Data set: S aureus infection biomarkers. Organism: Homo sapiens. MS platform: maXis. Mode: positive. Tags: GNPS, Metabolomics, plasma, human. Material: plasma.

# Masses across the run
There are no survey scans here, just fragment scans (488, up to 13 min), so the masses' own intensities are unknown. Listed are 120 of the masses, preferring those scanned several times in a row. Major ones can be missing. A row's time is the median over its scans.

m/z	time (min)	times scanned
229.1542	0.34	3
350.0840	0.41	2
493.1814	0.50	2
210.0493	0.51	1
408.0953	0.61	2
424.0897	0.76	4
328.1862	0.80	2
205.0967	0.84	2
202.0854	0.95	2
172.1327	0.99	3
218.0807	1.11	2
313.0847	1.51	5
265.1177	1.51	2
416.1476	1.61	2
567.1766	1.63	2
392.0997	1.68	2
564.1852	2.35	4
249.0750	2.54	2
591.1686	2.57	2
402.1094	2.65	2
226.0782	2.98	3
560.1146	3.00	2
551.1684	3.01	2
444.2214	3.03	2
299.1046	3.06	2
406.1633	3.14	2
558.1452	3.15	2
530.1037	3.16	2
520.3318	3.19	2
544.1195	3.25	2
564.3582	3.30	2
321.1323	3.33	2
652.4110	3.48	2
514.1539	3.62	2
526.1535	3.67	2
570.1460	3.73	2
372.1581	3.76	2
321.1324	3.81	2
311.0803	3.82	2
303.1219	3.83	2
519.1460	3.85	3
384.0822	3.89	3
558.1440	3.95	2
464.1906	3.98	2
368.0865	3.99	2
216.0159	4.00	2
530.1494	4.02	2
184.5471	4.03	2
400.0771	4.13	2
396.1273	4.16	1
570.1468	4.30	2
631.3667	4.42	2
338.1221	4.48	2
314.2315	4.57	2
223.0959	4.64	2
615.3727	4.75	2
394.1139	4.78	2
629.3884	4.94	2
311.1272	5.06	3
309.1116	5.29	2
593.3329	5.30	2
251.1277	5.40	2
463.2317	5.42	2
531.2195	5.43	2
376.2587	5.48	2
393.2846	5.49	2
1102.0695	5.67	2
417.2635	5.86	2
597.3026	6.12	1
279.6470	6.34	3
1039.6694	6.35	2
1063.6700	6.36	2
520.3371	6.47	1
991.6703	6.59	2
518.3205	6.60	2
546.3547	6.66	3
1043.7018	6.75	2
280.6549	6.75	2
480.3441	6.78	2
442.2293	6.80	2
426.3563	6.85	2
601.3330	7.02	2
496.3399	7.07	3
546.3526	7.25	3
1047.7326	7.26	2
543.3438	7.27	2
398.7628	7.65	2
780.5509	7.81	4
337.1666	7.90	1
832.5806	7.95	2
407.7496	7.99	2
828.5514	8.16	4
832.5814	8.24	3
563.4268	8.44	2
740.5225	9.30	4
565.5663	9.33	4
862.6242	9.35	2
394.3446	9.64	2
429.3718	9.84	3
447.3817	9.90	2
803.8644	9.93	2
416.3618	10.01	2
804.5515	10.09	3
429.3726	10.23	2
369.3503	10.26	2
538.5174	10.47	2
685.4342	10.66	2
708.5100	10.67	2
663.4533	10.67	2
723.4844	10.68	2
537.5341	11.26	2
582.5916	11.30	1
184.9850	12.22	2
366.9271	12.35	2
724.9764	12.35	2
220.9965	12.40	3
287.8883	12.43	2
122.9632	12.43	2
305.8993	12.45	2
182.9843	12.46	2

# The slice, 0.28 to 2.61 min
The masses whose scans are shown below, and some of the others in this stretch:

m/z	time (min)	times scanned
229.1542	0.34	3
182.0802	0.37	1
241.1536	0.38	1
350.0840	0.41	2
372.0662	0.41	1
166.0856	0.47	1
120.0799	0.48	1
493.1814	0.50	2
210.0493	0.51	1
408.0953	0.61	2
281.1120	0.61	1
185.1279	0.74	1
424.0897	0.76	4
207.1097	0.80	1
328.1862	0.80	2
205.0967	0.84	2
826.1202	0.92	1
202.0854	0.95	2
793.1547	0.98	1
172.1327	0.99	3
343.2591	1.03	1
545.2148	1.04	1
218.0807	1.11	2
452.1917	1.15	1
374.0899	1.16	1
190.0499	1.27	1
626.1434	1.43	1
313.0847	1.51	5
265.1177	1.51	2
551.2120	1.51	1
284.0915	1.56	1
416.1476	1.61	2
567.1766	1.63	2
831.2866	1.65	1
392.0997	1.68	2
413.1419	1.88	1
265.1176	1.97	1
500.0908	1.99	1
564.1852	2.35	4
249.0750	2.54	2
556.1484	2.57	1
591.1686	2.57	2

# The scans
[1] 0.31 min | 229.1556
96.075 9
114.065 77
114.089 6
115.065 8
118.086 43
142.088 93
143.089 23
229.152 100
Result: Ion formula C11H21N2O3+; adduct and structure open. This scan alone may not settle the call.

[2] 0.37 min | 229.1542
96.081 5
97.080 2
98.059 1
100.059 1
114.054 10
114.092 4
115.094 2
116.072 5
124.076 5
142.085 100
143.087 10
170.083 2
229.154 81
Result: Tentatively Tmap, CC(C(=O)N1CCCC1C(=O)[O-])[N+](C)(C)C (C11H21N2O3, [M]+). (p = 0.69).
Possible structures (probability): Tmap, CC(C(=O)N1CCCC1C(=O)[O-])[N+](C)(C)C as [M]+, p=0.69; C[N+](C)(C)CCC(=O)N1CCCC1C(=O)O as [M]+ (in silico), p=0.03; something else, p=0.28
Assigned peaks: 96.081 = C6H10N+; 114.054 = C5H8NO2+; 124.076 = C7H10NO+; 142.085 = C7H12NO2+ (loss of C4H9NO); 229.154 = C11H21N2O3+ precursor

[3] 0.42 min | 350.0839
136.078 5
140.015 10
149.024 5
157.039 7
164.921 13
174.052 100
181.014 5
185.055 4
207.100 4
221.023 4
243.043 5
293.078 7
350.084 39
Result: [M+Na]+ of C14H17NO8; a weak lead is Acetaminophen glucuronide, CC(=O)Nc1ccc(OC2OC(C(=O)O)C(O)C(O)C2O)cc1 or something close to it. (p = 0.58).
Possible structures for C14H17NO8 [M+Na]+ (probability): Acetaminophen glucuronide, CC(=O)Nc1ccc(OC2OC(C(=O)O)C(O)C(O)C2O)cc1, p=0.37; something else, p=0.63
Assigned peaks: 174.052 = C8H9NNaO2+; 185.055 = C10H10NaO2+; 207.100 = C12H15O3+; 350.084 = C14H17NNaO8+ precursor

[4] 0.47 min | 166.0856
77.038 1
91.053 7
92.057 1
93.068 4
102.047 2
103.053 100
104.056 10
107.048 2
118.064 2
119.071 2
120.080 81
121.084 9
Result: Ion formula C9H12NO2+; adduct and structure open. (p = 1.00).
Assigned peaks: 91.053 = C7H7+ (loss of C2H5NO2); 103.053 = C8H7+ (loss of CH5NO2); 120.080 = C8H10N+ (loss of CH2O2)

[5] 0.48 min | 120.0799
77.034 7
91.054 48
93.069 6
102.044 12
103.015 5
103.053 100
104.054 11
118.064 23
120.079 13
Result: Ion formula C8H10N+; adduct and structure open. (p = 1.00).
Assigned peaks: 91.054 = C7H7+ (loss of CH3N); 93.069 = C7H9+ (loss of HCN); 103.053 = C8H7+ (loss of NH3)

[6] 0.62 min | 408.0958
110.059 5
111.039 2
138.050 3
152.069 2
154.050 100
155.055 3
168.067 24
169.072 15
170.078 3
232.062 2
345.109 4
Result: Best ion formula, uncertain: C15H22NO10S+. (p = 0.68).
Assigned peaks: 110.059 = C6H8NO+; 154.050 = C7H8NO3+; 169.072 = C8H11NO3+•

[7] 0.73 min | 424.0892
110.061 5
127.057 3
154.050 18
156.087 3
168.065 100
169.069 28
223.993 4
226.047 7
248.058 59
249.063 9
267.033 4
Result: Mass differences fit C6H8O6 to 248.058. By mass alone: 168.065 C8H10NO3+, 154.050 C7H8NO3+. No formula scored well. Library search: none.

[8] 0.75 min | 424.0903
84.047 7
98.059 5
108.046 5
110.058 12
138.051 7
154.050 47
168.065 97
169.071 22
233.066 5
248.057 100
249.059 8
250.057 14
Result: Mass differences fit C6H8O6 to 248.057. By mass alone: 168.065 C8H10NO3+, 154.050 C7H8NO3+. No formula scored well. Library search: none.

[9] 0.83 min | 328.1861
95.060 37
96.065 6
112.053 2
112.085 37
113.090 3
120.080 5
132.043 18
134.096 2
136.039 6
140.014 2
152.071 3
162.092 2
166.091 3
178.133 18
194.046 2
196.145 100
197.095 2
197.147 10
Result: C15H26N3O5+; most likely C15H25N3O5 as [M+H]+. No structure assigned. (p = 0.81).
Assigned peaks: 95.060 = C5H7N2+; 112.085 = C5H10N3+; 120.080 = C8H10N+; 132.043 = C8H6NO+; 136.039 = C7H6NO2+; 178.133 = C10H16N3+

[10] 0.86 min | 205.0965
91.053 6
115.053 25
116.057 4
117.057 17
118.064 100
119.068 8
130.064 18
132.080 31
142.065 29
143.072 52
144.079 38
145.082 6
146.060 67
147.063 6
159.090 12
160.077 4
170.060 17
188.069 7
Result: [M+H]+, C11H12N2O2, NC(Cc1c[nH]c2ccccc12)C(=O)O, Tryptophan [level 2].
Assigned peaks: 91.053 = C7H7+; 115.053 = C9H7+ (loss of C2H6N2O2); 117.057 = C8H7N+•; 118.064 = C8H8N+ (piece *c1c[nH]c2ccccc12); 130.064 = C9H8N+ indolylmethyl (quinolinium); 132.080 = C9H10N+ (piece *Cc1c[nH]c2ccccc12); 142.065 = C10H8N+ (loss of CH5NO2); 143.072 = C10H9N+•; 144.079 = C10H10N+ (loss of CH3NO2); 146.060 = C9H8NO+ (loss of C2H5NO); 159.090 = C10H11N2+ tryptophan immonium; 170.060 = C11H8NO+ (loss of H2O + NH3); 188.069 = C11H10NO2+ (loss of NH3)

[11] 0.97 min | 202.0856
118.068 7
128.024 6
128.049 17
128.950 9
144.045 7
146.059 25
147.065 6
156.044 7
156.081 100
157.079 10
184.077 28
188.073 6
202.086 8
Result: Ion formula C12H12NO2+; adduct and structure open. This scan alone may not settle the call.

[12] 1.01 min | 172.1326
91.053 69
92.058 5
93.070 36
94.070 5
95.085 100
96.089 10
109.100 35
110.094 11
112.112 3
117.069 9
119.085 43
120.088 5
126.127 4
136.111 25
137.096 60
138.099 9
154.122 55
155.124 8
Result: [M+H]+ of gabapentin (C9H17NO2); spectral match. NCC1(CC(=O)O)CCCCC1.
Assigned peaks: 91.053 = C7H7+; 93.070 = C7H9+; 95.085 = C7H11+ (loss of C2H7NO2); 109.100 = C8H13+ (loss of CH5NO2); 112.112 = C7H14N+ (piece *C1(CN)CCCCC1); 119.085 = C9H11+ (loss of 2 H2O + NH3); 126.127 = C8H16N+ (loss of CH2O2); 136.111 = C9H14N+ (loss of 2 H2O); 137.096 = C9H13O+ (loss of H2O + NH3); 154.122 = C9H16NO+ (loss of H2O)

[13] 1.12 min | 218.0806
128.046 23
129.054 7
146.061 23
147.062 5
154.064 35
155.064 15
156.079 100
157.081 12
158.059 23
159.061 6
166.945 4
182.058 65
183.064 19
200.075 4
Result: Tentatively 3-hydroxy-3-quinolin-2-ylpropanoic acid, O=C(O)CC(O)c1ccc2ccccc2n1 (C12H11NO3, [M+H]+). (p = 0.68).
Possible structures for C12H11NO3 [M+H]+ (probability): 3-hydroxy-3-quinolin-2-ylpropanoic acid, O=C(O)CC(O)c1ccc2ccccc2n1, p=0.68; something else, p=0.32
Assigned peaks: 129.054 = C6H9O3+ (loss of C6H3N); 154.064 = C11H8N+ (loss of CH2O2 + H2O); 156.079 = C11H10N+ (loss of CH2O3); 158.059 = C10H8NO+ (loss of C2H4O2); 182.058 = C12H8NO+ (loss of 2 H2O)

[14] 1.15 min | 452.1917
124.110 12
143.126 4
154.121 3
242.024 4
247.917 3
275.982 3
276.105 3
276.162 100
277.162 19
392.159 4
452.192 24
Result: No formula scored well. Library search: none.

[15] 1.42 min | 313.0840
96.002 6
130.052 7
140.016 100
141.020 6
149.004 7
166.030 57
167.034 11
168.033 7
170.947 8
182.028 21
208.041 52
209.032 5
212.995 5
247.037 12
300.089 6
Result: Likely Acetaminophen mercapturate, CC(=O)Nc1ccc(O)c(SCC(NC(C)=O)C(=O)O)c1 (C13H16N2O5S, [M+H]+). (p = 0.78).
Possible structures for C13H16N2O5S [M+H]+ (probability): Acetaminophen mercapturate, CC(=O)Nc1ccc(O)c(SCC(NC(C)=O)C(=O)O)c1, p=0.78; something else, p=0.22
Assigned peaks: 140.016 = C6H6NOS+; 149.004 = C8H5OS+; 208.041 = C10H10NO2S+; 212.995 = C7H5N2O4S+; 247.037 = C8H11N2O5S+ (loss of C5H6)

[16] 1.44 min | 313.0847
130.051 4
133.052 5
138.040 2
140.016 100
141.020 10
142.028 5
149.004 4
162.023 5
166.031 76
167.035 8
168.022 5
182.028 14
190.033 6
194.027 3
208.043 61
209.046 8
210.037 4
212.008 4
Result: Likely Acetaminophen mercapturate, CC(=O)Nc1ccc(O)c(SCC(NC(C)=O)C(=O)O)c1 (C13H16N2O5S, [M+H]+). (p = 0.79).
Possible structures for C13H16N2O5S [M+H]+ (probability): Acetaminophen mercapturate, CC(=O)Nc1ccc(O)c(SCC(NC(C)=O)C(=O)O)c1, p=0.79; something else, p=0.21
Assigned peaks: 140.016 = C6H6NOS+; 149.004 = C8H5OS+; 166.031 = C8H8NOS+

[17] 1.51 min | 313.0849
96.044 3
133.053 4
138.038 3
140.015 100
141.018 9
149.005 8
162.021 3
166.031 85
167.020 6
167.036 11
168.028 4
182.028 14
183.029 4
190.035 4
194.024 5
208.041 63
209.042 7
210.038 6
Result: Likely Acetaminophen mercapturate, CC(=O)Nc1ccc(O)c(SCC(NC(C)=O)C(=O)O)c1 (C13H16N2O5S, [M+H]+). (p = 0.79). Class: Carboxylic acids and derivatives.
Possible structures for C13H16N2O5S [M+H]+ (probability): Acetaminophen mercapturate, CC(=O)Nc1ccc(O)c(SCC(NC(C)=O)C(=O)O)c1, p=0.79; something else, p=0.21
Assigned peaks: 140.015 = C6H6NOS+; 149.005 = C8H5OS+; 166.031 = C8H8NOS+; 208.041 = C10H10NO2S+; 210.038 = C9H8NO5+

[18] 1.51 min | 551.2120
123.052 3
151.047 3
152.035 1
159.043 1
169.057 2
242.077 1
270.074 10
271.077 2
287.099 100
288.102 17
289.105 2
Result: Ion formula C26H32N4NaO8+; adduct and structure open. (p = 0.99).
Assigned peaks: 287.099 = C13H16N2NaO4+

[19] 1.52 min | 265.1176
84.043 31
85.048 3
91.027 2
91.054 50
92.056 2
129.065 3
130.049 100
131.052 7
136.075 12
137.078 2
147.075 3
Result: [M+H]+ of Phenylacetylglutamine (C13H16N2O4); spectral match. NC(=O)CCC(NC(=O)Cc1ccccc1)C(=O)O.
Assigned peaks: 84.043 = C4H6NO+; 91.054 = C7H7+ benzyl/tropylium; 129.065 = C5H9N2O2+; 130.049 = C5H8NO3+ (piece *C(CCC(N)=O)C(=O)O); 136.075 = C8H10NO+ (piece *NC(=O)Cc1ccccc1); 147.075 = C5H11N2O3+ (piece *NC(CCC(N)=O)C(=O)O)

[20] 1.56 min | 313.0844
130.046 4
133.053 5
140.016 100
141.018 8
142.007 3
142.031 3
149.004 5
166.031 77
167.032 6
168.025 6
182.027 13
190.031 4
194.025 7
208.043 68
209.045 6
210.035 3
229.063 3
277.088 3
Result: Likely Acetaminophen mercapturate, CC(=O)Nc1ccc(O)c(SCC(NC(C)=O)C(=O)O)c1 (C13H16N2O5S, [M+H]+). (p = 0.72). Class: Carboxylic acids and derivatives.
Possible structures for C13H16N2O5S [M+H]+ (probability): Acetaminophen mercapturate, CC(=O)Nc1ccc(O)c(SCC(NC(C)=O)C(=O)O)c1, p=0.72; something else, p=0.28
Assigned peaks: 140.016 = C6H6NOS+; 149.004 = C8H5OS+; 166.031 = C8H8NOS+; 182.027 = C8H8NO2S+ (piece *Sc1cc(NC(C)=O)ccc1O); 190.031 = C10H8NOS+; 194.025 = C9H8NO2S+; 208.043 = C10H10NO2S+

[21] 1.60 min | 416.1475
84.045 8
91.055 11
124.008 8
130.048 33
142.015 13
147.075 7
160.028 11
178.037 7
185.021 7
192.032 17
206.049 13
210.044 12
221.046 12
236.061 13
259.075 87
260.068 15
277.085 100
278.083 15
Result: By mass alone: 147.075 C5H11N2O3+, 84.045 C4H6NO+. No formula scored well. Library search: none.

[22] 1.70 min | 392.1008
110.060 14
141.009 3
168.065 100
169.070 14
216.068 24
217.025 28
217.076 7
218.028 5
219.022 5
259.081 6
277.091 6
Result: Mass differences fit C6H8O6 to 216.068. By mass alone: 110.060 C6H8NO+. Ranked ion formulas (unconfirmed): C15H22NO9S+, score 0.39. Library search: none.

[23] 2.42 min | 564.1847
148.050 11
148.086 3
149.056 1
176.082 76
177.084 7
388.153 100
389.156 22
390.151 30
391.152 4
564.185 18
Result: C25H31ClN5O8+; most likely C25H30ClN5O8 as [M+H]+. No structure assigned. (p = 0.98).
Possible structures for C25H30ClN5O8 [M+H]+ (probability): O=C(O)C1OC(Oc2ccc(N3CCN(CCCn4nc5ccccn5c4=O)CC3)cc2Cl)C(O)C(O)C1O (in silico), p=0.21; something else, p=0.79
Assigned peaks: 148.050 = C7H6N3O+; 176.082 = C9H10N3O+; 564.185 = C25H31ClN5O8+ precursor

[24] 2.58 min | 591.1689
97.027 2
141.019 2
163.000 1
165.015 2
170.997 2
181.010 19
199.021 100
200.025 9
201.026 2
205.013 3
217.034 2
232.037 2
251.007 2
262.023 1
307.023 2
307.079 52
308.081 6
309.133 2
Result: Best ion formula, uncertain: C26H32NaO14+. (p = 0.90). Class: Organooxygen compounds.
Assigned peaks: 181.010 = C6H6NaO5+

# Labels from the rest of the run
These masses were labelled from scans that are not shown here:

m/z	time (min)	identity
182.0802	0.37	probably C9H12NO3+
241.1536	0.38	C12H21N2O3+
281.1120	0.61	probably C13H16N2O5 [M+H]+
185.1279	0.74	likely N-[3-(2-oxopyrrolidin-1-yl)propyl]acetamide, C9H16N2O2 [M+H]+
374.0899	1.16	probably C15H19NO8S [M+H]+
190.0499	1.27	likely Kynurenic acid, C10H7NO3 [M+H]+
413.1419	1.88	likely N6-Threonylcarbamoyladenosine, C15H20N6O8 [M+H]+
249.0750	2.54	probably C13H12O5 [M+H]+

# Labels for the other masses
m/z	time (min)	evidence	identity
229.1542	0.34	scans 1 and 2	tentatively Tmap, C11H21N2O3 [M]+
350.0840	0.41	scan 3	tentatively Acetaminophen glucuronide or an isomer, C14H17NO8 [M+Na]+
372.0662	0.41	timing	probably [M+2Na-H]+ of the molecule that gives 350.0840 (tentatively Acetaminophen glucuronide or an isomer)
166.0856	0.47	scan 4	C9H12NO2+
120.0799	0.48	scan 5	C8H10N+
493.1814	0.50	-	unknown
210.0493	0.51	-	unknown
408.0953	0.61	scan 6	tentatively C15H22NO10S+
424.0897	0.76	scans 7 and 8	unknown
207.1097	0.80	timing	probably [M+Na]+ of the molecule that gives 185.1279 (likely N-[3-(2-oxopyrrolidin-1-yl)propyl]acetamide)
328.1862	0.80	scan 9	probably C15H25N3O5 [M+H]+
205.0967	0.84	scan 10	putatively Tryptophan, C11H12N2O2 [M+H]+
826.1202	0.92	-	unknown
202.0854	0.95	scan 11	probably C12H12NO2+
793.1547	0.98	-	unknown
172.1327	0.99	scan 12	putatively gabapentin, C9H17NO2 [M+H]+
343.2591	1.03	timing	probably [2M+H]+ of the molecule that gives 172.1327 (putatively gabapentin)
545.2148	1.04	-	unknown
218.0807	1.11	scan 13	tentatively 3-hydroxy-3-quinolin-2-ylpropanoic acid, C12H11NO3 [M+H]+
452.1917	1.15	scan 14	unknown
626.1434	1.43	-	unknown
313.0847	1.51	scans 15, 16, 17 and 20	likely Acetaminophen mercapturate, C13H16N2O5S [M+H]+
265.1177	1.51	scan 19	putatively Phenylacetylglutamine, C13H16N2O4 [M+H]+
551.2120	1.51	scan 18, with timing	probably [2M+Na]+ of the molecule that gives 265.1177 (putatively Phenylacetylglutamine)
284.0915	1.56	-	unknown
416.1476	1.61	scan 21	unknown
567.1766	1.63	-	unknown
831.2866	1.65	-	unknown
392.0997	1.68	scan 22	unknown
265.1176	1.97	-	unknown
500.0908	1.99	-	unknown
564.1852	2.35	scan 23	probably C25H30ClN5O8 [M+H]+
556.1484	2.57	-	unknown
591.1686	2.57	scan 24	tentatively C26H32NaO14+

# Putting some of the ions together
- At 0.41 min, 2 masses probably come from one molecule, tentatively Acetaminophen glucuronide or an isomer (C14H17NO8): 350.0840 [M+Na]+ and 372.0662 [M+2Na-H]+.
- At 0.74 min, 2 masses probably come from one molecule, likely N-[3-(2-oxopyrrolidin-1-yl)propyl]acetamide (C9H16N2O2): 185.1279 [M+H]+ and 207.1097 [M+Na]+.
- At 0.99 min, 2 masses probably come from one molecule, putatively gabapentin (C9H17NO2): 172.1327 [M+H]+ and 343.2591 [2M+H]+.
- At 1.51 min, 2 masses probably come from one molecule, putatively Phenylacetylglutamine (C13H16N2O4): 265.1177 [M+H]+ and 551.2120 [2M+Na]+.